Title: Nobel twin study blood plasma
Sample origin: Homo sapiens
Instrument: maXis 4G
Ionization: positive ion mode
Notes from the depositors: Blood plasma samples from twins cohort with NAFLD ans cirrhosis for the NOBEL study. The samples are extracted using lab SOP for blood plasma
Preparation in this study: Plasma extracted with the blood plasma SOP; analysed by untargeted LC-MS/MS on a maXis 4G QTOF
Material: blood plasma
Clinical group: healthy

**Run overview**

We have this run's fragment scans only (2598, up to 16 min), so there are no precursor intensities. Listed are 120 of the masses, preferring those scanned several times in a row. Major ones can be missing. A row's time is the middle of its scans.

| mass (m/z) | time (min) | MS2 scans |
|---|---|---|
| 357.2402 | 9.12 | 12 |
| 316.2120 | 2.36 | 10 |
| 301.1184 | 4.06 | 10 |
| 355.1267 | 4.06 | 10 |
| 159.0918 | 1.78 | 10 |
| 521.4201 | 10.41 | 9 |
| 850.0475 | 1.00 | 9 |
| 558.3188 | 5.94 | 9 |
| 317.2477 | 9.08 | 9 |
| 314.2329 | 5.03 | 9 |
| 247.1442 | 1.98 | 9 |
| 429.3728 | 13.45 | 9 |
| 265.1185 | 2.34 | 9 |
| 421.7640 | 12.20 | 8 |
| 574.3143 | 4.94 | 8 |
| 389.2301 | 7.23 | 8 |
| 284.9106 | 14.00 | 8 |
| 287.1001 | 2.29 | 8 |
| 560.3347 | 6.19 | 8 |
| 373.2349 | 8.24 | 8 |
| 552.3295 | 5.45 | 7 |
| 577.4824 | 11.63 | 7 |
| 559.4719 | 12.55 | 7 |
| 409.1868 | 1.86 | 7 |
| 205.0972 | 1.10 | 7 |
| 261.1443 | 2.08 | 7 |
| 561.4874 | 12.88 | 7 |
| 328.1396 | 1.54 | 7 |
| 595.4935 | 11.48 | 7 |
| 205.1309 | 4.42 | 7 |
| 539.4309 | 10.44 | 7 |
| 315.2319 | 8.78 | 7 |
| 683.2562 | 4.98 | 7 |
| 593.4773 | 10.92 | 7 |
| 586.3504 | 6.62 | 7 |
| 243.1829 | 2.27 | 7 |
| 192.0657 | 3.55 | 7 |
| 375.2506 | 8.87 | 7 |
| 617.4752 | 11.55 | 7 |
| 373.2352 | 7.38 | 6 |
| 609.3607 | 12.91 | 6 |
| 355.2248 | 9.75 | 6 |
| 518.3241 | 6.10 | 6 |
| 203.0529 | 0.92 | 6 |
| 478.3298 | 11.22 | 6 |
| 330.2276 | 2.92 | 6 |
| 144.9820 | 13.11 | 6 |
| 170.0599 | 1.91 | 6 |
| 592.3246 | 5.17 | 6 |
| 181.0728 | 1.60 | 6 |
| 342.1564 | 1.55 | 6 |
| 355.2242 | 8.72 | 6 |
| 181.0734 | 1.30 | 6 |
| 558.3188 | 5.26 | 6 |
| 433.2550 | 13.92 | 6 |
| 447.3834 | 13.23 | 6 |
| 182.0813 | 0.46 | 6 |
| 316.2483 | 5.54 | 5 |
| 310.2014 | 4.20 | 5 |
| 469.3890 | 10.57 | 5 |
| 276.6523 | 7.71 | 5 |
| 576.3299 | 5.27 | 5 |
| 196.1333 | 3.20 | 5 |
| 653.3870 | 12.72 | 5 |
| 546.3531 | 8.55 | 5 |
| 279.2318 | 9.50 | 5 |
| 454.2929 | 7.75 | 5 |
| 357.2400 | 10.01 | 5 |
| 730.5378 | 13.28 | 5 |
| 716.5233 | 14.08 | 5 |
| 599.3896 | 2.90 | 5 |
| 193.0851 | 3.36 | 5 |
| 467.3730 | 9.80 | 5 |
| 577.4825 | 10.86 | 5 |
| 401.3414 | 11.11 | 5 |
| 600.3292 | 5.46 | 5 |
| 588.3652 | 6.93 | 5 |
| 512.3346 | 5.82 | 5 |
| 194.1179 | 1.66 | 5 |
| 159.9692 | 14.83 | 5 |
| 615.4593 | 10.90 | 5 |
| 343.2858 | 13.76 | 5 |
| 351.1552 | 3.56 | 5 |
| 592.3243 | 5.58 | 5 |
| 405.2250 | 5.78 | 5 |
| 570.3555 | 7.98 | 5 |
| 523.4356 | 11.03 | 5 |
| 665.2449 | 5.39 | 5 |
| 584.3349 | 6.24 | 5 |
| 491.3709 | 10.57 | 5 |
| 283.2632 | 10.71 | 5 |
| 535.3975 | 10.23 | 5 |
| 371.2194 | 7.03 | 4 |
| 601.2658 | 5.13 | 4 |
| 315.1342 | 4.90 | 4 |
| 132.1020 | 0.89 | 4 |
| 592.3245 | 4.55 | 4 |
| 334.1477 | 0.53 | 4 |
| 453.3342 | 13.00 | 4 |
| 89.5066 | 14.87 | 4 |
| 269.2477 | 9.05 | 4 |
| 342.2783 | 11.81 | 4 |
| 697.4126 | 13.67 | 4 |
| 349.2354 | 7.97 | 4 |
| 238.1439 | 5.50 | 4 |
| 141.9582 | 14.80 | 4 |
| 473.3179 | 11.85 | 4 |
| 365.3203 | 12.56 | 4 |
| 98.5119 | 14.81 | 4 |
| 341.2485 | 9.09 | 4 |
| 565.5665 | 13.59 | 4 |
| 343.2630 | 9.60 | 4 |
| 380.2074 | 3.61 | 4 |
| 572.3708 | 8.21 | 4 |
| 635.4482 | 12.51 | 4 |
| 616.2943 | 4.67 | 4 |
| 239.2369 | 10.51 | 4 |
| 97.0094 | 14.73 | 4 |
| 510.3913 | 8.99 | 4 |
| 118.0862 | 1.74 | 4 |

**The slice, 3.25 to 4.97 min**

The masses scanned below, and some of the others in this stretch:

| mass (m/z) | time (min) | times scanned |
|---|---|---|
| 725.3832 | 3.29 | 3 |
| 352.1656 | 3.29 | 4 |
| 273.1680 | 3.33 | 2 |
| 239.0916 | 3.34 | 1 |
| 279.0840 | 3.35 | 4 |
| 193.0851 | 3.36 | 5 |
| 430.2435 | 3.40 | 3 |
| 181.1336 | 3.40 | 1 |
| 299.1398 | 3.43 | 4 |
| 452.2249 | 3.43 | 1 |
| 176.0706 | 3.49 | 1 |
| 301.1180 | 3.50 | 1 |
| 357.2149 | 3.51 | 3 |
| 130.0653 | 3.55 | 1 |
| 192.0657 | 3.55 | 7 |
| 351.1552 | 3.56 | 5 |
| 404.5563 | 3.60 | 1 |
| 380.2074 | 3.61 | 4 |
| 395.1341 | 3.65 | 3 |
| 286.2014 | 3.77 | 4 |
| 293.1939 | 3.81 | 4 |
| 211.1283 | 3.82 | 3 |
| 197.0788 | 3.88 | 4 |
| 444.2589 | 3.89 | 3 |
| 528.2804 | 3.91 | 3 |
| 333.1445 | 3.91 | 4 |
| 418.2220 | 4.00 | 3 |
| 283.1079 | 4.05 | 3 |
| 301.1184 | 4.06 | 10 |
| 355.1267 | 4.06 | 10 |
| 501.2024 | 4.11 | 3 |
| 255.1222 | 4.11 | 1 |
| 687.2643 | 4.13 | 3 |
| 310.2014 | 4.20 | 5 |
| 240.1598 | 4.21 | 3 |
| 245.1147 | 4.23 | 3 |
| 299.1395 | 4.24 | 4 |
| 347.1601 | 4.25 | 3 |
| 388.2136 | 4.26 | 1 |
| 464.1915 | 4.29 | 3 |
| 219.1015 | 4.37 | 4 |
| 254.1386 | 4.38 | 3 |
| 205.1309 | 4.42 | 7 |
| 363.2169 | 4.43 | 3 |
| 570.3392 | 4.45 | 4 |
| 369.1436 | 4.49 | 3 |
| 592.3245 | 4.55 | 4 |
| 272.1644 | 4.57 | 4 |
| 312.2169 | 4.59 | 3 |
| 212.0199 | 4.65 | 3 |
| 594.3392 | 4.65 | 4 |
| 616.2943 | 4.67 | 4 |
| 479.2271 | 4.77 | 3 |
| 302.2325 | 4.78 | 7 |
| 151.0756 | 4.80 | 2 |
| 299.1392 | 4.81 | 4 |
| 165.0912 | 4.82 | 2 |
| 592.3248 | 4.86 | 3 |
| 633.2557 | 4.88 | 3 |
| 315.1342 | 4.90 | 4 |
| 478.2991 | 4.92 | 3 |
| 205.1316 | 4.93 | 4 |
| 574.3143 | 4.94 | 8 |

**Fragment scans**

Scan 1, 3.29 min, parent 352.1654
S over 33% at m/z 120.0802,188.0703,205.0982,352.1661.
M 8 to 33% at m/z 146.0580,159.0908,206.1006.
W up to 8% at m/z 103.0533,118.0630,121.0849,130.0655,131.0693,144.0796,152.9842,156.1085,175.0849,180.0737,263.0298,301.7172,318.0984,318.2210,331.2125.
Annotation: [M+H]+ of C20H21N3O3; probably H-phe-trp-oh, NC(Cc1ccccc1)C(=O)NC(Cc1c[nH]c2ccccc12)C(=O)O or a near isomer. Likely class: Carboxylic acids and derivatives. A better scan would help confirm this.
Peak formulas, by exact mass:
  m/z 352.1661 C20H22N3O3+ precursor
  m/z 188.0703 C11H10NO2+
  m/z 159.0908 C10H11N2+
  m/z 120.0802 C8H10N+

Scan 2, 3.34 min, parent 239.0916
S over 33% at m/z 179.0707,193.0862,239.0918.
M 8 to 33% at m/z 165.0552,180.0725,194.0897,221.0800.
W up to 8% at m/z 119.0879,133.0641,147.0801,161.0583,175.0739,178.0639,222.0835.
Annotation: C12H15O5+; most likely C12H14O5 as [M+H]+. No structure assigned.
Peak formulas, by exact mass:
  m/z 239.0918 C12H15O5+ precursor
  m/z 221.0800 C12H13O4+ loss of H2O
  m/z 193.0862 C11H13O3+ loss of CH2O2
  m/z 179.0707 C10H11O3+ loss of C2H4O2
  m/z 165.0552 C9H9O3+ loss of C3H6O2
  m/z 147.0801 C10H11O+ loss of C2H4O4
  m/z 133.0641 C9H9O+
Possible structures for C12H14O5 [M+H]+ (probability):
  3-carboxy-4-methyl-5-propylene-2-furanpropanoic acid, CC=Cc1oc(CCC(=O)O)c(C(=O)O)c1C: 0.32
  3,4-dimethyl-5-carboxyethyl-2-furanacrylic acid, Cc1c(C=CC(=O)O)oc(CCC(=O)O)c1C: 0.05
  none of these: 0.63

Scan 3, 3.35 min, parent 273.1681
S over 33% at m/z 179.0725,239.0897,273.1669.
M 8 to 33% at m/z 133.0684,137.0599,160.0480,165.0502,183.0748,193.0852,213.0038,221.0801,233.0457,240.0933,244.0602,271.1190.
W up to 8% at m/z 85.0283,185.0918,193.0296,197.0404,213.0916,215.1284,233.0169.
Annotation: Small ions: 85.0283 C4H5O2+. No formula scored well. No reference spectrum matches.

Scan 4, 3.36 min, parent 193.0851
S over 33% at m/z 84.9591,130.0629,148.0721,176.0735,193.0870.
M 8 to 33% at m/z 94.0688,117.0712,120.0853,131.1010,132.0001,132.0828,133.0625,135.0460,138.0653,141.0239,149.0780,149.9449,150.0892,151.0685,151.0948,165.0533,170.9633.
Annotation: Ion formula probably C11H13O3+. A better scan would help confirm this. Some main peaks are unassigned, so the spectrum may be mixed.

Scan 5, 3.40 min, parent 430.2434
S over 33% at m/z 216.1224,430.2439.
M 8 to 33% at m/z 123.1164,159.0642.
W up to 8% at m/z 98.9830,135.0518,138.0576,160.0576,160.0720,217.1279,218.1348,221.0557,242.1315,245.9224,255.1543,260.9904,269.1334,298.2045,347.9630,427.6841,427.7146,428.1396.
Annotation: Ion formula probably C21H36NO8+.
Peak formulas, by exact mass:
  m/z 430.2439 C21H36NO8+ precursor
  m/z 216.1224 C10H18NO4+
  m/z 159.0642 C7H11O4+
  m/z 123.1164 C9H15+

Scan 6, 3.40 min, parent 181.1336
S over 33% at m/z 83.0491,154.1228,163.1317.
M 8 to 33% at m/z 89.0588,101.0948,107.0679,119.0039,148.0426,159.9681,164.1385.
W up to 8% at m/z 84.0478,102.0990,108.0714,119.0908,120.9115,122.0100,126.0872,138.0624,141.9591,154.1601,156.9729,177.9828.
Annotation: C10H17N2O+; most likely C10H16N2O as [M+H]+. No structure assigned.
Peak formulas, by exact mass:
  m/z 154.1228 C9H16NO+ loss of HCN
  m/z 83.0491 C5H7O+ loss of C5H10N2

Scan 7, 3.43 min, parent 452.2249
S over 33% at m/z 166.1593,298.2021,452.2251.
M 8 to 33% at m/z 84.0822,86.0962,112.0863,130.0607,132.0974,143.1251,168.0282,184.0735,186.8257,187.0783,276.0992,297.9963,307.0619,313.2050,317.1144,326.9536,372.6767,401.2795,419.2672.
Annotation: Ion formula probably C21H35NNaO8+. Another ion of the same compound would help confirm this.
Peak formulas, by exact mass:
  m/z 452.2251 C21H35NNaO8+ precursor
  m/z 298.2021 C16H28NO4+
  m/z 168.0282 C7H6NO4+
  m/z 166.1593 C11H20N+
  m/z 86.0962 C5H12N+

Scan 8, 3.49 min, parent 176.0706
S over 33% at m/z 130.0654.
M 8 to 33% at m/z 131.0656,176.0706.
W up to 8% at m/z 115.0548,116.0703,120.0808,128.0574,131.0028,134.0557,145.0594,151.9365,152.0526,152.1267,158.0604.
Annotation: C10H10NO2+; most likely C10H9NO2 as [M+H]+. No structure assigned. A better scan would help confirm this.
Peak formulas, by exact mass:
  m/z 176.0706 C10H10NO2+ precursor
  m/z 130.0654 C9H8N+ loss of CH2O2
Possible structures for C10H9NO2 [M+H]+ (probability):
  Indole-3-acetic acid, O=C(O)Cc1c[nH]c2ccccc12: 0.14
  2-(1H-isoindol-1-yl)acetic acid, O=C(O)CC1N=Cc2ccccc21: 0.03
  1H-indol-3-ylmethyl formate, O=COCc1c[nH]c2ccccc12: 0.03
  none of these: 0.80

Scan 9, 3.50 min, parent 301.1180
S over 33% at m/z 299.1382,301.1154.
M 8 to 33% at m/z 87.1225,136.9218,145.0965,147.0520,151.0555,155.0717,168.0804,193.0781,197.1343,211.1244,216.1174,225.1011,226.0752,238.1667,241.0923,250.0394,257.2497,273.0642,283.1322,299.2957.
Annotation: Composition C16H17N2O4+; not identified further. A better scan would help confirm this. Some main peaks are unassigned, so the spectrum may be mixed.

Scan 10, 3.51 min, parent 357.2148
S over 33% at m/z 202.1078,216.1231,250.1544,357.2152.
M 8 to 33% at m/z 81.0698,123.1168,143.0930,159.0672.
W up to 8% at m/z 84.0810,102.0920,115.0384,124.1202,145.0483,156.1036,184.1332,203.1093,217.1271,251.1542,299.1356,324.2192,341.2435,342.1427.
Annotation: Small ions: 143.0930 C5H11N4O+, 123.1168 C9H15+, 115.0384 C5H7O3+, 81.0698 C6H9+. No formula scored well. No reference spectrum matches.

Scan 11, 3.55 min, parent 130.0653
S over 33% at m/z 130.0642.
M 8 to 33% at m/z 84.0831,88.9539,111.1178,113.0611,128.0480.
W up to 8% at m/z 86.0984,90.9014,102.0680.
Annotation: Ion formula probably C9H8N+. A better scan would help confirm this.

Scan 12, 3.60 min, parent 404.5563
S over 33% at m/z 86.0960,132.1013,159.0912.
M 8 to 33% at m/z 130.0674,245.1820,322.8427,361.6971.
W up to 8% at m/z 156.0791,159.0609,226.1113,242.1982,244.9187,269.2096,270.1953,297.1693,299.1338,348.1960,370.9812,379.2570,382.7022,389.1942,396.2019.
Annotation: Small ions: 159.0912 C10H11N2+, 86.0960 C5H12N+. Often a marker: 159.0912 (tryptophan immonium), 86.0960 (leucine or isoleucine immonium); isomers are possible. No formula scored well. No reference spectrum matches.

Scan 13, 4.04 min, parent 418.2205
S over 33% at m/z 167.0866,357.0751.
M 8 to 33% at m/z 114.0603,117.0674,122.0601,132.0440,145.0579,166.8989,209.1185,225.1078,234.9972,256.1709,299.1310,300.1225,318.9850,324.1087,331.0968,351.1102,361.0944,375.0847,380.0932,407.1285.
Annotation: Ion formula probably C23H32NO6+. A better scan would help confirm this. Some main peaks are unassigned, so the spectrum may be mixed.

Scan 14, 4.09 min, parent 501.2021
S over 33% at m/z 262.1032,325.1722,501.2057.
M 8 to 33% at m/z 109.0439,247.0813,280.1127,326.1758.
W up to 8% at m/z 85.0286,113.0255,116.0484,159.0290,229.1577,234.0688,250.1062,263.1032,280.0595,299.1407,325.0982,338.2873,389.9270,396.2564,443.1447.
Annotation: C26H30FN2O7+; most likely C26H29FN2O7 as [M+H]+. No structure assigned.

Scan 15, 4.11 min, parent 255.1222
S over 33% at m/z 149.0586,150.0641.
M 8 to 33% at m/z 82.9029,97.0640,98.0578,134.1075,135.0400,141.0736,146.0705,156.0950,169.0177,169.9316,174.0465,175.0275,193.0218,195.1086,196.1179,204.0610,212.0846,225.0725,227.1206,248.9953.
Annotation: Ion formula probably C13H19O5+. A better scan would help confirm this. Some main peaks are unassigned, so the spectrum may be mixed.

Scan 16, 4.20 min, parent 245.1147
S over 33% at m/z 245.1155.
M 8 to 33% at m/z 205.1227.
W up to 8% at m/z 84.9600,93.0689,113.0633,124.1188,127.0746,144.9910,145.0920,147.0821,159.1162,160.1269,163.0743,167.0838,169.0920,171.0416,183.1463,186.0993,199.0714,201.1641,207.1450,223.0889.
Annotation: Ion formula probably C13H18NaO3+.
Peak formulas, by exact mass:
  m/z 245.1155 C13H18NaO3+ precursor
  m/z 205.1227 C13H17O2+ loss of HNaO
  m/z 171.0416 C9H8NaO2+ loss of C4H10O
  m/z 163.0743 C10H11O2+ loss of C3H7NaO
  m/z 159.1162 C12H15+ loss of CH3NaO3
  m/z 127.0746 C7H11O2+
  m/z 93.0689 C7H9+
Possible structures for C13H18O3 [M+Na]+ (probability):
  2-Hydroxyibuprofen, CC(C(=O)O)c1ccc(CC(C)(C)O)cc1: 0.07
  CC1=CC(=O)C2(C)CCC3(C)COC2(C1)O3: 0.05
  6-(4-hydroxybut-2-en-2-yl)-3-(2-methylpropyl)pyran-2-one, CC(=CCO)c1ccc(CC(C)C)c(=O)o1: 0.04
  none of these: 0.84

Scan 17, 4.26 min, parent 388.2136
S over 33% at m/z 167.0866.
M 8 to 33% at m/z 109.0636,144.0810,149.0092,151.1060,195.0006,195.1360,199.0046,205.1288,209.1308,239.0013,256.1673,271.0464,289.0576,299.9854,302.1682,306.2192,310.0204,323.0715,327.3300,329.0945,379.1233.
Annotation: Small ions: 144.0810 C10H10N+. No formula scored well. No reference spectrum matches.

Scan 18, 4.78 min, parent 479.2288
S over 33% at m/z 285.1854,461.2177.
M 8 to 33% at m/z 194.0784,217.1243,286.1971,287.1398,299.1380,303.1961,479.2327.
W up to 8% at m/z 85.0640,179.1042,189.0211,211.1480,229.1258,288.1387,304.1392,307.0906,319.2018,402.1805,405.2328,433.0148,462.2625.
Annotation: Ion formula probably C26H31N4O5+.
Peak formulas, by exact mass:
  m/z 479.2327 C26H31N4O5+ precursor
  m/z 461.2177 C26H29N4O4+ loss of H2O
  m/z 402.1805 C24H24N3O3+ loss of C2H7NO2
  m/z 319.2018 C18H27N2O3+
  m/z 303.1961 C19H27O3+
  m/z 299.1380 C17H19N2O3+
  m/z 288.1387 C20H18NO+
  m/z 287.1398 C16H19N2O3+
  m/z 285.1854 C19H25O2+
  m/z 211.1480 C16H19+
  m/z 85.0640 C5H9O+

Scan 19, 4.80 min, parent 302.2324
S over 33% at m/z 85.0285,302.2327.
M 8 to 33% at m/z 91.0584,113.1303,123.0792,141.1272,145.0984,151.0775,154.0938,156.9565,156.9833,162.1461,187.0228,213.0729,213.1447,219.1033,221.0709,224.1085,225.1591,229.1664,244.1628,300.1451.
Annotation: Ion formula probably C16H32NO4+.

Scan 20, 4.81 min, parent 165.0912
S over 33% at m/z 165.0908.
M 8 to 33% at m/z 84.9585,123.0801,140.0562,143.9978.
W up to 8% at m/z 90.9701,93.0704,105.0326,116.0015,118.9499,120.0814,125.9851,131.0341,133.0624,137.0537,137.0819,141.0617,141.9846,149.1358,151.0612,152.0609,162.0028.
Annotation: Precursor loses C2H2O to 123.0801. Small ions: 123.0801 C8H11O+, 93.0704 C7H9+. No formula scored well. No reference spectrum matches.

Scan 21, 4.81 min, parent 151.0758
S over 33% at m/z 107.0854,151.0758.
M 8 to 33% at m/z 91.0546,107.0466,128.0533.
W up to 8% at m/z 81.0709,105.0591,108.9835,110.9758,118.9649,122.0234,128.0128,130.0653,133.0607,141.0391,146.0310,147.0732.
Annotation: C9H11O2+; most likely C9H10O2 as [M+H]+. No structure assigned. Likely class: Benzene and substituted derivatives. A better scan would help confirm this.
Peak formulas, by exact mass:
  m/z 151.0758 C9H11O2+ precursor
  m/z 107.0854 C8H11+ loss of CO2
  m/z 91.0546 C7H7+ loss of C2H4O2
Possible structures for C9H10O2 [M+H]+ (probability):
  3,4-Dimethylbenzoic acid, Cc1ccc(C(=O)O)cc1C: 0.21
  Hydrocinnamic acid, O=C(O)CCc1ccccc1: 0.08
  3,5-dimethylbenzoic acid, Cc1cc(C)cc(C(=O)O)c1: 0.07
  2,3-dimethylbenzoic acid, Cc1cccc(C(=O)O)c1C: 0.06
  2,4-dimethylbenzoic acid, Cc1ccc(C(=O)O)c(C)c1: 0.05
  none of these: 0.53

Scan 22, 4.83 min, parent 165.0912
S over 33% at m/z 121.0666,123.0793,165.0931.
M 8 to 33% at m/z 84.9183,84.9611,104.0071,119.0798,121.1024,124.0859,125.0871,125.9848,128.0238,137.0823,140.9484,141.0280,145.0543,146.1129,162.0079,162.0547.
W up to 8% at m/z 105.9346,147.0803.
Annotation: Precursor loses H2O to 147.0803, CO2 to 121.1024. No formula scored well. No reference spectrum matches.

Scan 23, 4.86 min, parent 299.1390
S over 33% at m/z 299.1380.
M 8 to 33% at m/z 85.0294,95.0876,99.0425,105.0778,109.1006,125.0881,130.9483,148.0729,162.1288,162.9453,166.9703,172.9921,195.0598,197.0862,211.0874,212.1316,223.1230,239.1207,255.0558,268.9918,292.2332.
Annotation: Ion formula probably C17H19N2O3+. A better scan would help confirm this.

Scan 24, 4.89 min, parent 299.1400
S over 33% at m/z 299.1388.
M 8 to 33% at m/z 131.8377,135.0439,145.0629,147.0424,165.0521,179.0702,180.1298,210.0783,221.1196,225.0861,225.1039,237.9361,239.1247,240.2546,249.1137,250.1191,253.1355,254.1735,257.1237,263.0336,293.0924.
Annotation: Ion formula probably C17H19N2O3+. A better scan would help confirm this.

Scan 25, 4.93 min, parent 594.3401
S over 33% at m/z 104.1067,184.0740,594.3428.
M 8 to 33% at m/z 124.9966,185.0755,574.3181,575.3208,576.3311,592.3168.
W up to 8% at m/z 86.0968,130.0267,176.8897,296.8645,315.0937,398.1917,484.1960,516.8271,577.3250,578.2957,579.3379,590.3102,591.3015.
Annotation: Ion formula probably C28H53NO10P+.
Peak formulas, by exact mass:
  m/z 594.3428 C28H53NO10P+ precursor
  m/z 576.3311 C28H51NO9P+ loss of H2O
  m/z 184.0740 C5H15NO4P+
  m/z 130.0267 CH9NO4P+
  m/z 104.1067 C5H14NO+
  m/z 86.0968 C5H12N+

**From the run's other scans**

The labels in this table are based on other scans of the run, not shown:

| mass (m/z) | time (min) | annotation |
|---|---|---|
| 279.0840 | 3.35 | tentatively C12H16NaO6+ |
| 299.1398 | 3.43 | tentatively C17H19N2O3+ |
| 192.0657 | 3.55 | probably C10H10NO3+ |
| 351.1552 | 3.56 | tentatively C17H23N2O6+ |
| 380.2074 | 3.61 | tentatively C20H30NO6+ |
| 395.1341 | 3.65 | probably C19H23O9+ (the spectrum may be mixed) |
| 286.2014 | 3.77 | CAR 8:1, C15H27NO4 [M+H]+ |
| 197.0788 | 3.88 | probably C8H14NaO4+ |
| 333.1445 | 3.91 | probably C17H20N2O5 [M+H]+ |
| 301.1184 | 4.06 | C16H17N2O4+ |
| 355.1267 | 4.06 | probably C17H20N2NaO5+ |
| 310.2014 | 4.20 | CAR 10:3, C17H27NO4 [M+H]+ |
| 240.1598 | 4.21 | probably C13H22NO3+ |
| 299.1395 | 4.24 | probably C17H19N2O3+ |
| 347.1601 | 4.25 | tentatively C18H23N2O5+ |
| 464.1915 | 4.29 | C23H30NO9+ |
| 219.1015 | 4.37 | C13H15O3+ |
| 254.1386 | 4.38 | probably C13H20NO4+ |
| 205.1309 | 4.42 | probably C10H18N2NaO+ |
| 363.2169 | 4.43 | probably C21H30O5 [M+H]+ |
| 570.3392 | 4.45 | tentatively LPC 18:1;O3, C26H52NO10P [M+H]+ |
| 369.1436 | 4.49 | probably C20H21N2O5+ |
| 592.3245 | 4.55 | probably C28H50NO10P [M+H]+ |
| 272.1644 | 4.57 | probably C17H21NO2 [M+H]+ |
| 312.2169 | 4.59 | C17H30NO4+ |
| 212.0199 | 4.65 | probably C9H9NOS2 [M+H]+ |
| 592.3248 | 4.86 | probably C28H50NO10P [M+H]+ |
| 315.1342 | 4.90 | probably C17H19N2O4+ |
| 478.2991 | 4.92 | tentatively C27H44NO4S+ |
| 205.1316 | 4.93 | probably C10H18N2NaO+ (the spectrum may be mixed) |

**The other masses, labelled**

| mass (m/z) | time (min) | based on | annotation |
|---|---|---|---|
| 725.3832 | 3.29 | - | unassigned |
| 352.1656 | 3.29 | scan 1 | likely H-phe-trp-oh or an isomer, C20H21N3O3 [M+H]+ |
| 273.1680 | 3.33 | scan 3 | unassigned |
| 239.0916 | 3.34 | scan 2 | probably C12H14O5 [M+H]+ |
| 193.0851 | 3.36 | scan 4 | tentatively C11H13O3+ (the spectrum may be mixed) |
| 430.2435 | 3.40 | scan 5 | tentatively C21H36NO8+ |
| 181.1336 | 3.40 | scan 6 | probably C10H16N2O [M+H]+ |
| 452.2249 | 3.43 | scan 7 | tentatively C21H35NNaO8+ |
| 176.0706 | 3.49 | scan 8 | probably C10H9NO2 [M+H]+ |
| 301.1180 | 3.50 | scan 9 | probably C16H17N2O4+ (the spectrum may be mixed) |
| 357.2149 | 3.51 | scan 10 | unassigned |
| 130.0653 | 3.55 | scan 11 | tentatively C9H8N+ |
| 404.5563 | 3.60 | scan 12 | unassigned |
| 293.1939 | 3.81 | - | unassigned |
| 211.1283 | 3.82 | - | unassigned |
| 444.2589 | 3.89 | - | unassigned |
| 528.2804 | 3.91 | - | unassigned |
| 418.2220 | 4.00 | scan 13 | tentatively C23H32NO6+ (the spectrum may be mixed) |
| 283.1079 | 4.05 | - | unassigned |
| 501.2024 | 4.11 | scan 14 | probably C26H29FN2O7 [M+H]+ |
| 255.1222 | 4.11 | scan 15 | tentatively C13H19O5+ (the spectrum may be mixed) |
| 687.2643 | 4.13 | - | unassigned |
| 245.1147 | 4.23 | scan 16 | tentatively C13H18NaO3+ |
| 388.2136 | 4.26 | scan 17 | unassigned |
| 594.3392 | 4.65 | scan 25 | tentatively C28H53NO10P+ |
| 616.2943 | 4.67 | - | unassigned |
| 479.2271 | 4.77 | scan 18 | tentatively C26H31N4O5+ |
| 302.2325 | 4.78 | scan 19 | tentatively C16H32NO4+ |
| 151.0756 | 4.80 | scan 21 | probably C9H10O2 [M+H]+ |
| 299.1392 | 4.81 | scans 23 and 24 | tentatively C17H19N2O3+ |
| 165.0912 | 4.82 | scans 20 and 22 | unassigned |
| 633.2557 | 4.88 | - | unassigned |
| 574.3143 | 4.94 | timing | probably [M+H-H2O]+ of the molecule that gives 592.3248 (C28H50NO10P) |

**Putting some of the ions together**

- At 4.86 min, 2 masses probably come from one molecule, C28H50NO10P: 592.3248 [M+H]+ and 574.3143 [M+H-H2O]+.